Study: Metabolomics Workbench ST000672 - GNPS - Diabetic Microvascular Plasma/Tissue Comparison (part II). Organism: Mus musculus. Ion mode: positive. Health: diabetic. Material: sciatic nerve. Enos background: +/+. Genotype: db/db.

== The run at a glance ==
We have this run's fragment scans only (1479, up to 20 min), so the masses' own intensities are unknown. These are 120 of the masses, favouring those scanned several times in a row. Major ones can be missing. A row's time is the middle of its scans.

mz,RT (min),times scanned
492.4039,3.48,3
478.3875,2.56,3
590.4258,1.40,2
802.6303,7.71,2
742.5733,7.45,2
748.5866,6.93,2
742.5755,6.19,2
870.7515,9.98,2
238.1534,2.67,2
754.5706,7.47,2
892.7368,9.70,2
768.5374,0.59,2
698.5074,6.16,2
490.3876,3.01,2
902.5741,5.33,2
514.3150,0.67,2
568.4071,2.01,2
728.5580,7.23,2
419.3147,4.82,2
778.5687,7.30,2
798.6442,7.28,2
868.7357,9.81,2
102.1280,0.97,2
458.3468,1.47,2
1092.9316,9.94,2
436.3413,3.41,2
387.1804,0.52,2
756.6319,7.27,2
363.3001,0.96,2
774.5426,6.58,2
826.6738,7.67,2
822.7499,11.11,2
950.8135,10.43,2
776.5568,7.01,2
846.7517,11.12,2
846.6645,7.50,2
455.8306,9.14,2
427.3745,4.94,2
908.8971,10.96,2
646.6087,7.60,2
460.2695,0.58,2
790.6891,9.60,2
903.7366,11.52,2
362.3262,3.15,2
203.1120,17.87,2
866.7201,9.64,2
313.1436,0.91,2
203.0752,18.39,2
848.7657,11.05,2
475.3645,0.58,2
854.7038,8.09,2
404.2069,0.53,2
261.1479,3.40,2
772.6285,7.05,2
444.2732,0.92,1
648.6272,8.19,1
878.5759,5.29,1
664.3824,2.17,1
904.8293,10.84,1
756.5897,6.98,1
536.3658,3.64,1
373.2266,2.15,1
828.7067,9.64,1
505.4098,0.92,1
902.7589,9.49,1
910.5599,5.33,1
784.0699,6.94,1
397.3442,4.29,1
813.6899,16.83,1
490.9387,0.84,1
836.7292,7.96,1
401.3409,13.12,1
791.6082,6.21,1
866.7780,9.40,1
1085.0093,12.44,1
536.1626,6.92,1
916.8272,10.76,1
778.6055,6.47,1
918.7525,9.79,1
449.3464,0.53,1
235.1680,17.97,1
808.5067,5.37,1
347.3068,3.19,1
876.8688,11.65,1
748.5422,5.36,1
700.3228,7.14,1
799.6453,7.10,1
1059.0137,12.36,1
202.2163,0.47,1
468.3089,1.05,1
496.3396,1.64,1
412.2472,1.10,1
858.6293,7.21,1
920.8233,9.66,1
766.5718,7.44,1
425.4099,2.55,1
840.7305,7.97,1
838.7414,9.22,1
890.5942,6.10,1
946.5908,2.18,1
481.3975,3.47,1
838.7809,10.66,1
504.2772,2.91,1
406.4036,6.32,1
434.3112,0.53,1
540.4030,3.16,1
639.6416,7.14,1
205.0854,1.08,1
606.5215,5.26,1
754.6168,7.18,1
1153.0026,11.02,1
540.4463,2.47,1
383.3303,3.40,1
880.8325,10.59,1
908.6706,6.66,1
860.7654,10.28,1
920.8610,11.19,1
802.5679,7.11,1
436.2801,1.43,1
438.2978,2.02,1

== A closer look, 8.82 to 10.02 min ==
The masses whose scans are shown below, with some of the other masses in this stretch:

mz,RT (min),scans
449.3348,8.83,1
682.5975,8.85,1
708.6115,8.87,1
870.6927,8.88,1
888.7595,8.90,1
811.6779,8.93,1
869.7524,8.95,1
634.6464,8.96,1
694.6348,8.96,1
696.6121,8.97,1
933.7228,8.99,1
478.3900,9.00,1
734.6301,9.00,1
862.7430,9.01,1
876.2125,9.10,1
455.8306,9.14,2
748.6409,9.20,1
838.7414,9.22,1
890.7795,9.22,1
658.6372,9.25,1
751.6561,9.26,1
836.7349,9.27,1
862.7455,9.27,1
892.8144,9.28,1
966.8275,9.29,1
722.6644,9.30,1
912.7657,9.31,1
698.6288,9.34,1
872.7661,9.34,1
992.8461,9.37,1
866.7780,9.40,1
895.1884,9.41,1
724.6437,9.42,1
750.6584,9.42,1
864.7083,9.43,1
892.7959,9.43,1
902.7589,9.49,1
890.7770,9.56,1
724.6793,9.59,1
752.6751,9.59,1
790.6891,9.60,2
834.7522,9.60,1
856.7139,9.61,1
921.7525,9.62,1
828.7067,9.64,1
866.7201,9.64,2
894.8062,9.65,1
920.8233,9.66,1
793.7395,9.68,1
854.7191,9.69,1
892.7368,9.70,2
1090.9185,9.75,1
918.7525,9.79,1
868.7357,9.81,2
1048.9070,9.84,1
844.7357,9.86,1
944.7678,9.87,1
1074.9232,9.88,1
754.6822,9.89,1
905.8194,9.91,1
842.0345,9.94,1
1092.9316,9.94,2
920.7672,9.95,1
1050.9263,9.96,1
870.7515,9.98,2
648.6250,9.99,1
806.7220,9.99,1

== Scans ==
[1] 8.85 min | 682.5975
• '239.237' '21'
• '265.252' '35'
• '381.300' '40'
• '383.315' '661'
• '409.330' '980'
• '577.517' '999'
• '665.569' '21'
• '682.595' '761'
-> C41H80NO6+; most likely C41H76O6 as [M+NH4]+. No structure assigned. Confidence 0.99. Class: Glycerolipids.
Annotated peaks:
- 682.595 C41H80NO6+ (precursor)
- 577.517 C37H69O4+ (loss of C4H11NO2)
- 409.330 C25H45O4+
- 383.315 C23H43O4+

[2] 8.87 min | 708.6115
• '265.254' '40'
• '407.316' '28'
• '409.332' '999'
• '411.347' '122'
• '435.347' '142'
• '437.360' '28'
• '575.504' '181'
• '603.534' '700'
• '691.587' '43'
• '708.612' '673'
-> C43H82NO6+; most likely C43H78O6 as [M+NH4]+. No structure assigned. Confidence 0.99.
Annotated peaks:
- 708.612 C43H82NO6+ (precursor)
- 691.587 C43H79O6+ (loss of NH3)
- 603.534 C39H71O4+ (loss of C4H11NO2)
- 575.504 C37H67O4+ (loss of C6H15NO2)
- 435.347 C27H47O4+
- 411.347 C25H47O4+
- 409.332 C25H45O4+

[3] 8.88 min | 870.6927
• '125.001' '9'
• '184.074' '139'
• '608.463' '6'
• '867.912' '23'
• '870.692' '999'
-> [M+H]+ of PC 42:2, C50H96NO8P. Confidence 0.90.
Annotated peaks:
- 870.692 C50H97NO8P+ (precursor)
- 608.463 C32H67NO7P+
- 184.074 C5H15NO4P+
- 125.001 C2H6O4P+

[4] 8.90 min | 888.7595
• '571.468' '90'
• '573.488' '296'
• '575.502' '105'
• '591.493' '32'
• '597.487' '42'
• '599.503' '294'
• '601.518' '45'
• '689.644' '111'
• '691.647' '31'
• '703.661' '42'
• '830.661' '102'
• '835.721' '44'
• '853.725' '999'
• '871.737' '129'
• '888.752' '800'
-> Precursor loses NH3 to 871.737, H2O + NH3 to 853.725.

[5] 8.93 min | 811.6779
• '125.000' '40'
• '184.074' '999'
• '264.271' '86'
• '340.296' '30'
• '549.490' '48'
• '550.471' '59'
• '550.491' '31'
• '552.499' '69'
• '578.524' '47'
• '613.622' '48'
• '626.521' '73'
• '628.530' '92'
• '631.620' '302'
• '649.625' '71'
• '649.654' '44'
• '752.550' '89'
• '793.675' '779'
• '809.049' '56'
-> Precursor loses H2O to 793.675, C6H12O6 to 631.620.

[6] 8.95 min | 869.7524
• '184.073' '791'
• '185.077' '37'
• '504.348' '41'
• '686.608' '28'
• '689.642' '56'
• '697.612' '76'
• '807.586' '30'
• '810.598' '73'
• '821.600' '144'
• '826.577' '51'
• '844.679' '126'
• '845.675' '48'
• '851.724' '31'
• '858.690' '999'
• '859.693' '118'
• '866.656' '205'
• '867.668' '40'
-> Tentative composition C51H102N2O6P+.

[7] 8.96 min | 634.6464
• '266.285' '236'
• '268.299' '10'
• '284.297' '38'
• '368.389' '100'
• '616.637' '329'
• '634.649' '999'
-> The ion is C42H84NO2+. Confidence 1.00.
Annotated peaks:
- 634.649 C42H84NO2+ (precursor)
- 616.637 C42H82NO+ (loss of H2O)
- 368.389 C24H50NO+
- 266.285 C18H36N+

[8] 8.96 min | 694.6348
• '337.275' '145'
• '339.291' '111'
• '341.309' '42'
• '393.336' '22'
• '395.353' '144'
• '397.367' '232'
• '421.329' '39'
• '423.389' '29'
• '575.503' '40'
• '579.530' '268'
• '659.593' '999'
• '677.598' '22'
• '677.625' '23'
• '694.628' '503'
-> [M+NH4]+ of DG 40:2, C43H80O5 (rule-based lipid annotation). Only the total of carbons and double bonds is known.
Annotated peaks:
- 694.628 C43H84NO5+ (precursor)
- 397.367 C25H49O3+
- 395.353 C25H47O3+
- 339.291 C21H39O3+
- 337.275 C21H37O3+

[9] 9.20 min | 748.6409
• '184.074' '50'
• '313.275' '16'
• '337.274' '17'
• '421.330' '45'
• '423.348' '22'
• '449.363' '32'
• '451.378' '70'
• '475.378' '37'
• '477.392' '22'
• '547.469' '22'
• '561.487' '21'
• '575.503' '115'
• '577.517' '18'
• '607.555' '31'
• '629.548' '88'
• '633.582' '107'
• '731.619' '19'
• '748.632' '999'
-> Precursor ion composition C46H86NO6+; no structure assigned.
Annotated peaks:
- 731.619 C46H83O6+ (loss of NH3)
- 633.582 C41H77O4+ (loss of C5H9NO2)
- 629.548 C41H73O4+ (loss of C5H13NO2)
- 577.517 C37H69O4+ (loss of C9H17NO2)
- 575.503 C37H67O4+ (loss of C9H19NO2)
- 561.487 C36H65O4+ (loss of C10H21NO2)
- 477.392 C30H53O4+
- 475.378 C30H51O4+
- 451.378 C28H51O4+
- 449.363 C28H49O4+
- 423.348 C26H47O4+
- 421.330 C26H45O4+
- 337.274 C21H37O3+
- 313.275 C19H37O3+

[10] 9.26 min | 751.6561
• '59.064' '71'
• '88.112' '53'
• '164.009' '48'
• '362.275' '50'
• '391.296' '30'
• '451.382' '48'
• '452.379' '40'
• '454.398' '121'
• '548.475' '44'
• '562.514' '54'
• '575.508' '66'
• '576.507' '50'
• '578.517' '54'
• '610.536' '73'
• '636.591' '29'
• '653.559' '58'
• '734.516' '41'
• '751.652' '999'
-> Tentative composition C45H87N2O6+. This ion alone may not settle the call. Confidence 0.76.
Annotated peaks:
- 751.652 C45H87N2O6+ (precursor)
- 636.591 C40H78NO4+ (loss of C5H9NO2)
- 578.517 C36H68NO4+ (loss of C9H19NO2)
- 575.508 C37H67O4+ (loss of C8H20N2O2)
- 451.382 C28H51O4+
- 391.296 C23H39N2O3+
- 362.275 C25H34N2+•
- 88.112 C5H14N+

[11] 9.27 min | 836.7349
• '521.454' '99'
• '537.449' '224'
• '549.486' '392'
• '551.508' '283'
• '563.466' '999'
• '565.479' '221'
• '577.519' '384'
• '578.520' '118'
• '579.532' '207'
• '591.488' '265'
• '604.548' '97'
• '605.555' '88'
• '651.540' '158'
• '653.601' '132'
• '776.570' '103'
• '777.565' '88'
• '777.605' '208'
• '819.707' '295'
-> Tentative composition C51H98NO7+. This scan alone may not settle the call. Confidence 0.70.
Annotated peaks:
- 819.707 C51H95O7+ (loss of NH3)
- 651.540 C39H73NO6+•
- 605.555 C39H73O4+
- 604.548 C35H74NO6+
- 591.488 C36H65NO5+•
- 579.532 C37H71O4+
- 577.519 C37H69O4+
- 563.466 C35H63O5+
- 551.508 C35H67O4+
- 549.486 C35H65O4+
- 537.449 C33H61O5+
- 521.454 C33H61O4+

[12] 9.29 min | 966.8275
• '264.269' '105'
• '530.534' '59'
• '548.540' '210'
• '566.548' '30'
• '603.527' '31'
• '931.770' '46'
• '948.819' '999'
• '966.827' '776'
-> C58H112NO9+; most likely C58H111NO9 as [M+H]+. No structure assigned. Confidence 0.97.
Annotated peaks:
- 966.827 C58H112NO9+ (precursor)
- 948.819 C58H110NO8+ (loss of H2O)
- 548.540 C36H70NO2+
- 264.269 C18H34N+
Possible structures for C58H111NO9 [M+H]+ (probability):
- CCCCCCCCCCCCCC=CC(O)C(COC1OC(CO)C(O)C(O)C1OC(=O)CCCCCCCCCCCCCCC)NC(=O)CCCCCCCCCCCCCCCCC (in silico) 17%
- CCCCCCCCCCCCCC=CC(O)C(COC1OC(COC(=O)CCCCCCCCCCCCCCC)C(O)C(O)C1O)NC(=O)CCCCCCCCCCCCCCCCC (in silico) 3%
- other 80%

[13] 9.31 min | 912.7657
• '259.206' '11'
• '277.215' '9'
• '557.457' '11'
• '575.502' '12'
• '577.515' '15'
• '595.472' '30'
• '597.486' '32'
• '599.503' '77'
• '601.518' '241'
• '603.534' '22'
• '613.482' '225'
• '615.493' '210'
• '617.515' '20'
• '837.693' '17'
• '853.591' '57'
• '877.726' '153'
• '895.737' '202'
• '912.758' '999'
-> Level 3: C57H98O7 | [M+NH4]+ | TG 54:6;O or isomer. Sum composition; the individual chains are not resolved. Class: triacylglycerol.
Annotated peaks:
- 912.758 C57H102NO7+ (precursor)
- 895.737 C57H99O7+ (loss of NH3)
- 613.482 C39H65O5+
- 603.534 C39H71O4+
- 601.518 C39H69O4+
- 277.215 C18H29O2+

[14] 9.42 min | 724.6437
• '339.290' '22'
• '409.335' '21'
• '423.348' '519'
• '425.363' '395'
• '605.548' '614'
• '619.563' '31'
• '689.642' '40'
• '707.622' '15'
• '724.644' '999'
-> C44H86NO6+; most likely C44H82O6 as [M+NH4]+. No structure assigned. Confidence 0.96. Class: Glycerolipids.
Annotated peaks:
- 724.644 C44H86NO6+ (precursor)
- 619.563 C40H75O4+ (loss of C4H11NO2)
- 605.548 C39H73O4+ (loss of C5H13NO2)
- 425.363 C26H49O4+
- 423.348 C26H47O4+

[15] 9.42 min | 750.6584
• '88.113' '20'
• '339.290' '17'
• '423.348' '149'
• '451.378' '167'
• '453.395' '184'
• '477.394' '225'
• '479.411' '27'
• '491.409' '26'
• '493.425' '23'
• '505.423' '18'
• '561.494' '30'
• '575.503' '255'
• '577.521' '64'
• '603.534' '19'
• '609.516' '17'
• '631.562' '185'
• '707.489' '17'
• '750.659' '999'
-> Level 3: TG 43:2 | C46H84O6 | [M+NH4]+.
Annotated peaks:
- 750.659 C46H88NO6+ (precursor)
- 631.562 C41H75O4+ (loss of C5H13NO2)
- 603.534 C39H71O4+ (loss of C7H17NO2)
- 577.521 C37H69O4+ (loss of C9H19NO2)
- 575.503 C37H67O4+ (loss of C9H21NO2)
- 505.423 C32H57O4+
- 493.425 C31H57O4+
- 491.409 C31H55O4+
- 479.411 C30H55O4+
- 477.394 C30H53O4+
- 453.395 C28H53O4+
- 451.378 C28H51O4+
- 423.348 C26H47O4+
- 339.290 C21H39O3+
- 88.113 C5H14N+

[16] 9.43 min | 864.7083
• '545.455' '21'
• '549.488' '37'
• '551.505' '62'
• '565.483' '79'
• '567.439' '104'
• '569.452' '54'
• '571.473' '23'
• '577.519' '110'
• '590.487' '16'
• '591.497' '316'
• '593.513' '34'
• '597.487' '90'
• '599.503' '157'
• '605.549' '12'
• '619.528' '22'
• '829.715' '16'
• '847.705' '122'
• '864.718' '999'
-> The ion is C55H94NO6+. Confidence 0.98. Class: Glycerolipids.
Annotated peaks:
- 864.718 C55H94NO6+ (precursor)
- 847.705 C55H93NO5+•
- 619.528 C39H71O5+
- 599.503 C39H67O4+
- 597.487 C39H65O4+
- 593.513 C37H69O5+
- 591.497 C37H67O5+
- 577.519 C37H69O4+
- 571.473 C37H63O4+
- 567.439 C37H59O4+
- 565.483 C35H65O5+
- 551.505 C35H67O4+
- 549.488 C35H65O4+
- 545.455 C35H61O4+

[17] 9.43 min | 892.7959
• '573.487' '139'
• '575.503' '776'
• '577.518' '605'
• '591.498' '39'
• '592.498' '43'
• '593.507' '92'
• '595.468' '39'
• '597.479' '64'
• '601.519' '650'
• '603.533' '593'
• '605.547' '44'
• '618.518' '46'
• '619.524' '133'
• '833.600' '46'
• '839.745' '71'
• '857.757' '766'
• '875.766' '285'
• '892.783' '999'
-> C55H106NO7+; most likely C55H102O7 as [M+NH4]+. No structure assigned. Confidence 0.99.
Annotated peaks:
- 875.766 C55H103O7+ (loss of NH3)
- 857.757 C55H101O6+ (loss of H2O + NH3)
- 839.745 C55H99O5+ (loss of 2 H2O + NH3)
- 603.533 C39H71O4+
- 592.498 C36H66NO5+
- 591.498 C37H67O5+
- 577.518 C37H69O4+
- 575.503 C37H67O4+

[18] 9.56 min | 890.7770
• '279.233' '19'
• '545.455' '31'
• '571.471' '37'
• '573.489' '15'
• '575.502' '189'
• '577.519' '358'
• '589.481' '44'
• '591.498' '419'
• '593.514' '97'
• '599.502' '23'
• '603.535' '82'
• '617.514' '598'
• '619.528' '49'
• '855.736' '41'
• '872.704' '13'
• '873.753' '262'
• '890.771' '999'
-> C55H100O7, [M+NH4]+: TG 52:3;O or an isomer (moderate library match). Only the total of carbons and double bonds is known.
Annotated peaks:
- 617.514 C39H69O5+
- 603.535 C39H71O4+
- 593.514 C37H69O5+
- 591.498 C37H67O5+
- 589.481 C37H65O5+
- 577.519 C37H69O4+
- 279.233 C18H31O2+

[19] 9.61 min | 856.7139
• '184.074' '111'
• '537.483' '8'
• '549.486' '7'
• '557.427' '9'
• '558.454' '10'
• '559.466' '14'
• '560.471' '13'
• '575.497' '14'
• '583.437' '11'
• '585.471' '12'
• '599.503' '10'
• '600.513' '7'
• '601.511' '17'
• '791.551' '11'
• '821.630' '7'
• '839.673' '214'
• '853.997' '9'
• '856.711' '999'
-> Lipid: PC O-42:2 (C50H98NO7P, [M+H]+). Only the total of carbons and double bonds is known.
Annotated peaks:
- 856.711 C50H99NO7P+ (precursor)
- 184.074 C5H15NO4P+

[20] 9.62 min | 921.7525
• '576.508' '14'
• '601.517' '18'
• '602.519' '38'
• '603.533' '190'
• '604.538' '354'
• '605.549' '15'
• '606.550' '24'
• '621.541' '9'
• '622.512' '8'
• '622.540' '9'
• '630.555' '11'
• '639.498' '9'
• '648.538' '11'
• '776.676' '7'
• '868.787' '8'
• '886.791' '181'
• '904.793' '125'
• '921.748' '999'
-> Tentative composition C57H102NaO7+.

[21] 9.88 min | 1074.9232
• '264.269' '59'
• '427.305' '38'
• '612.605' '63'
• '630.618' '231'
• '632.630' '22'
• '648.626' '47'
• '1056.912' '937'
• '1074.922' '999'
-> C66H124NO9+; most likely C66H123NO9 as [M+H]+. No structure assigned. Confidence 0.96. Class: Sphingolipids.
Annotated peaks:
- 1074.922 C66H124NO9+ (precursor)
- 1056.912 C66H122NO8+ (loss of H2O)
- 648.626 C42H82NO3+
- 630.618 C42H80NO2+
- 427.305 C24H43O6+
- 264.269 C18H34N+
Possible structures for C66H123NO9 [M+H]+ (probability):
- CCCCCCC=CCCCCCCCCCC(=O)OC1C(OCC(NC(=O)CCCCCCCCCCCCCC=CCCCCCCCC)C(O)C=CCCCCCCCCCCCCC)OC(CO)C(O)C1O (in silico) 17%
- other 83%

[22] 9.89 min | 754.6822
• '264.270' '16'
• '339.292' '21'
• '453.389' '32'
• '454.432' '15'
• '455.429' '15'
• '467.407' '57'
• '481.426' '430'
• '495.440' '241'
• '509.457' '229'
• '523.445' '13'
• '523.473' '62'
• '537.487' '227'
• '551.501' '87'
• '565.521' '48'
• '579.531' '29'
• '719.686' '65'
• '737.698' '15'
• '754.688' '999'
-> Tentative composition C46H92NO6+.
Annotated peaks:
- 754.688 C46H92NO6+ (precursor)
- 579.531 C37H71O4+ (loss of C9H21NO2)
- 565.521 C36H69O4+ (loss of C10H23NO2)
- 551.501 C35H67O4+
- 537.487 C34H65O4+
- 523.473 C33H63O4+
- 509.457 C32H61O4+
- 495.440 C31H59O4+
- 481.426 C30H57O4+
- 467.407 C29H55O4+

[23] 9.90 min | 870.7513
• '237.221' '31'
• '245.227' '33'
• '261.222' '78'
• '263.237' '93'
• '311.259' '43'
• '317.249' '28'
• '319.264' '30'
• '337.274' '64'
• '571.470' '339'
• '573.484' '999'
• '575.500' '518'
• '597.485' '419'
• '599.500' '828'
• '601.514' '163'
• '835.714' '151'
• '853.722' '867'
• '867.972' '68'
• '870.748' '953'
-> The ion is best explained as C55H100NO6+.
Annotated peaks:
- 870.748 C55H100NO6+ (precursor)
- 835.714 C55H95O5+ (loss of H2O + NH3)
- 597.485 C39H65O4+
- 571.470 C37H63O4+
- 337.274 C21H37O3+
- 311.259 C19H35O3+
- 263.237 C18H31O+
- 261.222 C18H29O+

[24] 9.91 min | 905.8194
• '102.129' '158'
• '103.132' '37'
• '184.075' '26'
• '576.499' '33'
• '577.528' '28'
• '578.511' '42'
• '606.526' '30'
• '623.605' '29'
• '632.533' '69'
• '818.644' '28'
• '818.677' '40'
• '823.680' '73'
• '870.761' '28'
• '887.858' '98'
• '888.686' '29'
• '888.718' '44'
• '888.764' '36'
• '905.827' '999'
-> Tentative composition C56H109N2O6+. This ion alone may not settle the call.

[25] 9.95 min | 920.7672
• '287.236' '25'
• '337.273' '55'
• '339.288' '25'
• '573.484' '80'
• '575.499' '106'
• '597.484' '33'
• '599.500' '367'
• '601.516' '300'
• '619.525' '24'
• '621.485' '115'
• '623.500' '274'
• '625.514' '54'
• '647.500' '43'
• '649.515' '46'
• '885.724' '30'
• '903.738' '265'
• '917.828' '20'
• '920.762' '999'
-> Level 4: C59H102NO6+.
Annotated peaks:
- 920.762 C59H102NO6+ (precursor)
- 647.500 C43H67O4+
- 623.500 C41H67O4+
- 621.485 C41H65O4+
- 339.288 C21H39O3+
- 337.273 C21H37O3+
- 287.236 C20H31O+

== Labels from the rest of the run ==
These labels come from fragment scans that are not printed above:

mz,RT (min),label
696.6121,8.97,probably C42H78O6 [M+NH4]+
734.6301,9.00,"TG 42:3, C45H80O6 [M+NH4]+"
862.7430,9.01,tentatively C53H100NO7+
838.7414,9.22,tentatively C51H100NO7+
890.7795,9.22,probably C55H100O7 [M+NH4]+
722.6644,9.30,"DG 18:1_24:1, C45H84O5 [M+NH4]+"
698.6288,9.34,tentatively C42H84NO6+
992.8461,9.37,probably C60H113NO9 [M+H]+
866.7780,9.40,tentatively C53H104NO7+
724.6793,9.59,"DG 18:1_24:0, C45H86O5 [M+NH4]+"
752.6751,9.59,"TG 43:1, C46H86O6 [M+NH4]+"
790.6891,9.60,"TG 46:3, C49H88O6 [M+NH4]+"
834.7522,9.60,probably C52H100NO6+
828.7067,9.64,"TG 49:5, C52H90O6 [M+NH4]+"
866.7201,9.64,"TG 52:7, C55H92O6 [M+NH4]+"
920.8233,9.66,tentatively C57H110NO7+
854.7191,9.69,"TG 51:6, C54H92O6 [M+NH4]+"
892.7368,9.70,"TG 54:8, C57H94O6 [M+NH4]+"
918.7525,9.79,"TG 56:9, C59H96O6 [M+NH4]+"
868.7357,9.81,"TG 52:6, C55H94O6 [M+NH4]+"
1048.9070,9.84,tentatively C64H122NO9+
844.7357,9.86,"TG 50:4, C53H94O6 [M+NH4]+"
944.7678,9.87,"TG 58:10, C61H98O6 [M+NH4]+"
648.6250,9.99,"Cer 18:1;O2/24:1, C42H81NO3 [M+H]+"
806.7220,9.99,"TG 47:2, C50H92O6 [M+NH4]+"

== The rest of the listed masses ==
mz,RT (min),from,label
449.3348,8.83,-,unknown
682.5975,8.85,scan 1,probably C41H76O6 [M+NH4]+
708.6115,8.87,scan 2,probably C43H78O6 [M+NH4]+
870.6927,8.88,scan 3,"PC 42:2, C50H96NO8P [M+H]+"
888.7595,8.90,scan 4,unknown
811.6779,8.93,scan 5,unknown
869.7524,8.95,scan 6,tentatively C51H102N2O6P+
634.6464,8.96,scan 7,C42H84NO2+
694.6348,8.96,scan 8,"DG 40:2, C43H80O5 [M+NH4]+"
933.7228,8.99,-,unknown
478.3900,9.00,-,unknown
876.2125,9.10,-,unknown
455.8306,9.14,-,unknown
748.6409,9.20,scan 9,C46H86NO6+
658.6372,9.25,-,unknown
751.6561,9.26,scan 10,tentatively C45H87N2O6+
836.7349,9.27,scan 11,tentatively C51H98NO7+
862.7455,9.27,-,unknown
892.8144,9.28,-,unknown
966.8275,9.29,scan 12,probably C58H111NO9 [M+H]+
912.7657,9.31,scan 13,"tentatively TG 54:6;O or an isomer, C57H98O7 [M+NH4]+"
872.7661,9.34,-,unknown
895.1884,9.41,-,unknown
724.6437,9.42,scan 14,probably C44H82O6 [M+NH4]+
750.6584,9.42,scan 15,"TG 43:2, C46H84O6 [M+NH4]+"
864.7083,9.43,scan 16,C55H94NO6+
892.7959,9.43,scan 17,probably C55H102O7 [M+NH4]+
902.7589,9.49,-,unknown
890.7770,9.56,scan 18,"tentatively TG 52:3;O or an isomer, C55H100O7 [M+NH4]+"
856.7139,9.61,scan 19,"PC O-42:2, C50H98NO7P [M+H]+"
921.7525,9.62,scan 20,tentatively C57H102NaO7+
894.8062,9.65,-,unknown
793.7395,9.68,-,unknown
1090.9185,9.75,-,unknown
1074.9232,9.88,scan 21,probably C66H123NO9 [M+H]+
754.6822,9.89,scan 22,tentatively C46H92NO6+
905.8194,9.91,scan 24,tentatively C56H109N2O6+
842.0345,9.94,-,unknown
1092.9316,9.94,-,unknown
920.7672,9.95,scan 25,C59H102NO6+
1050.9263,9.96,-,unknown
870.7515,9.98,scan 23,C55H100NO6+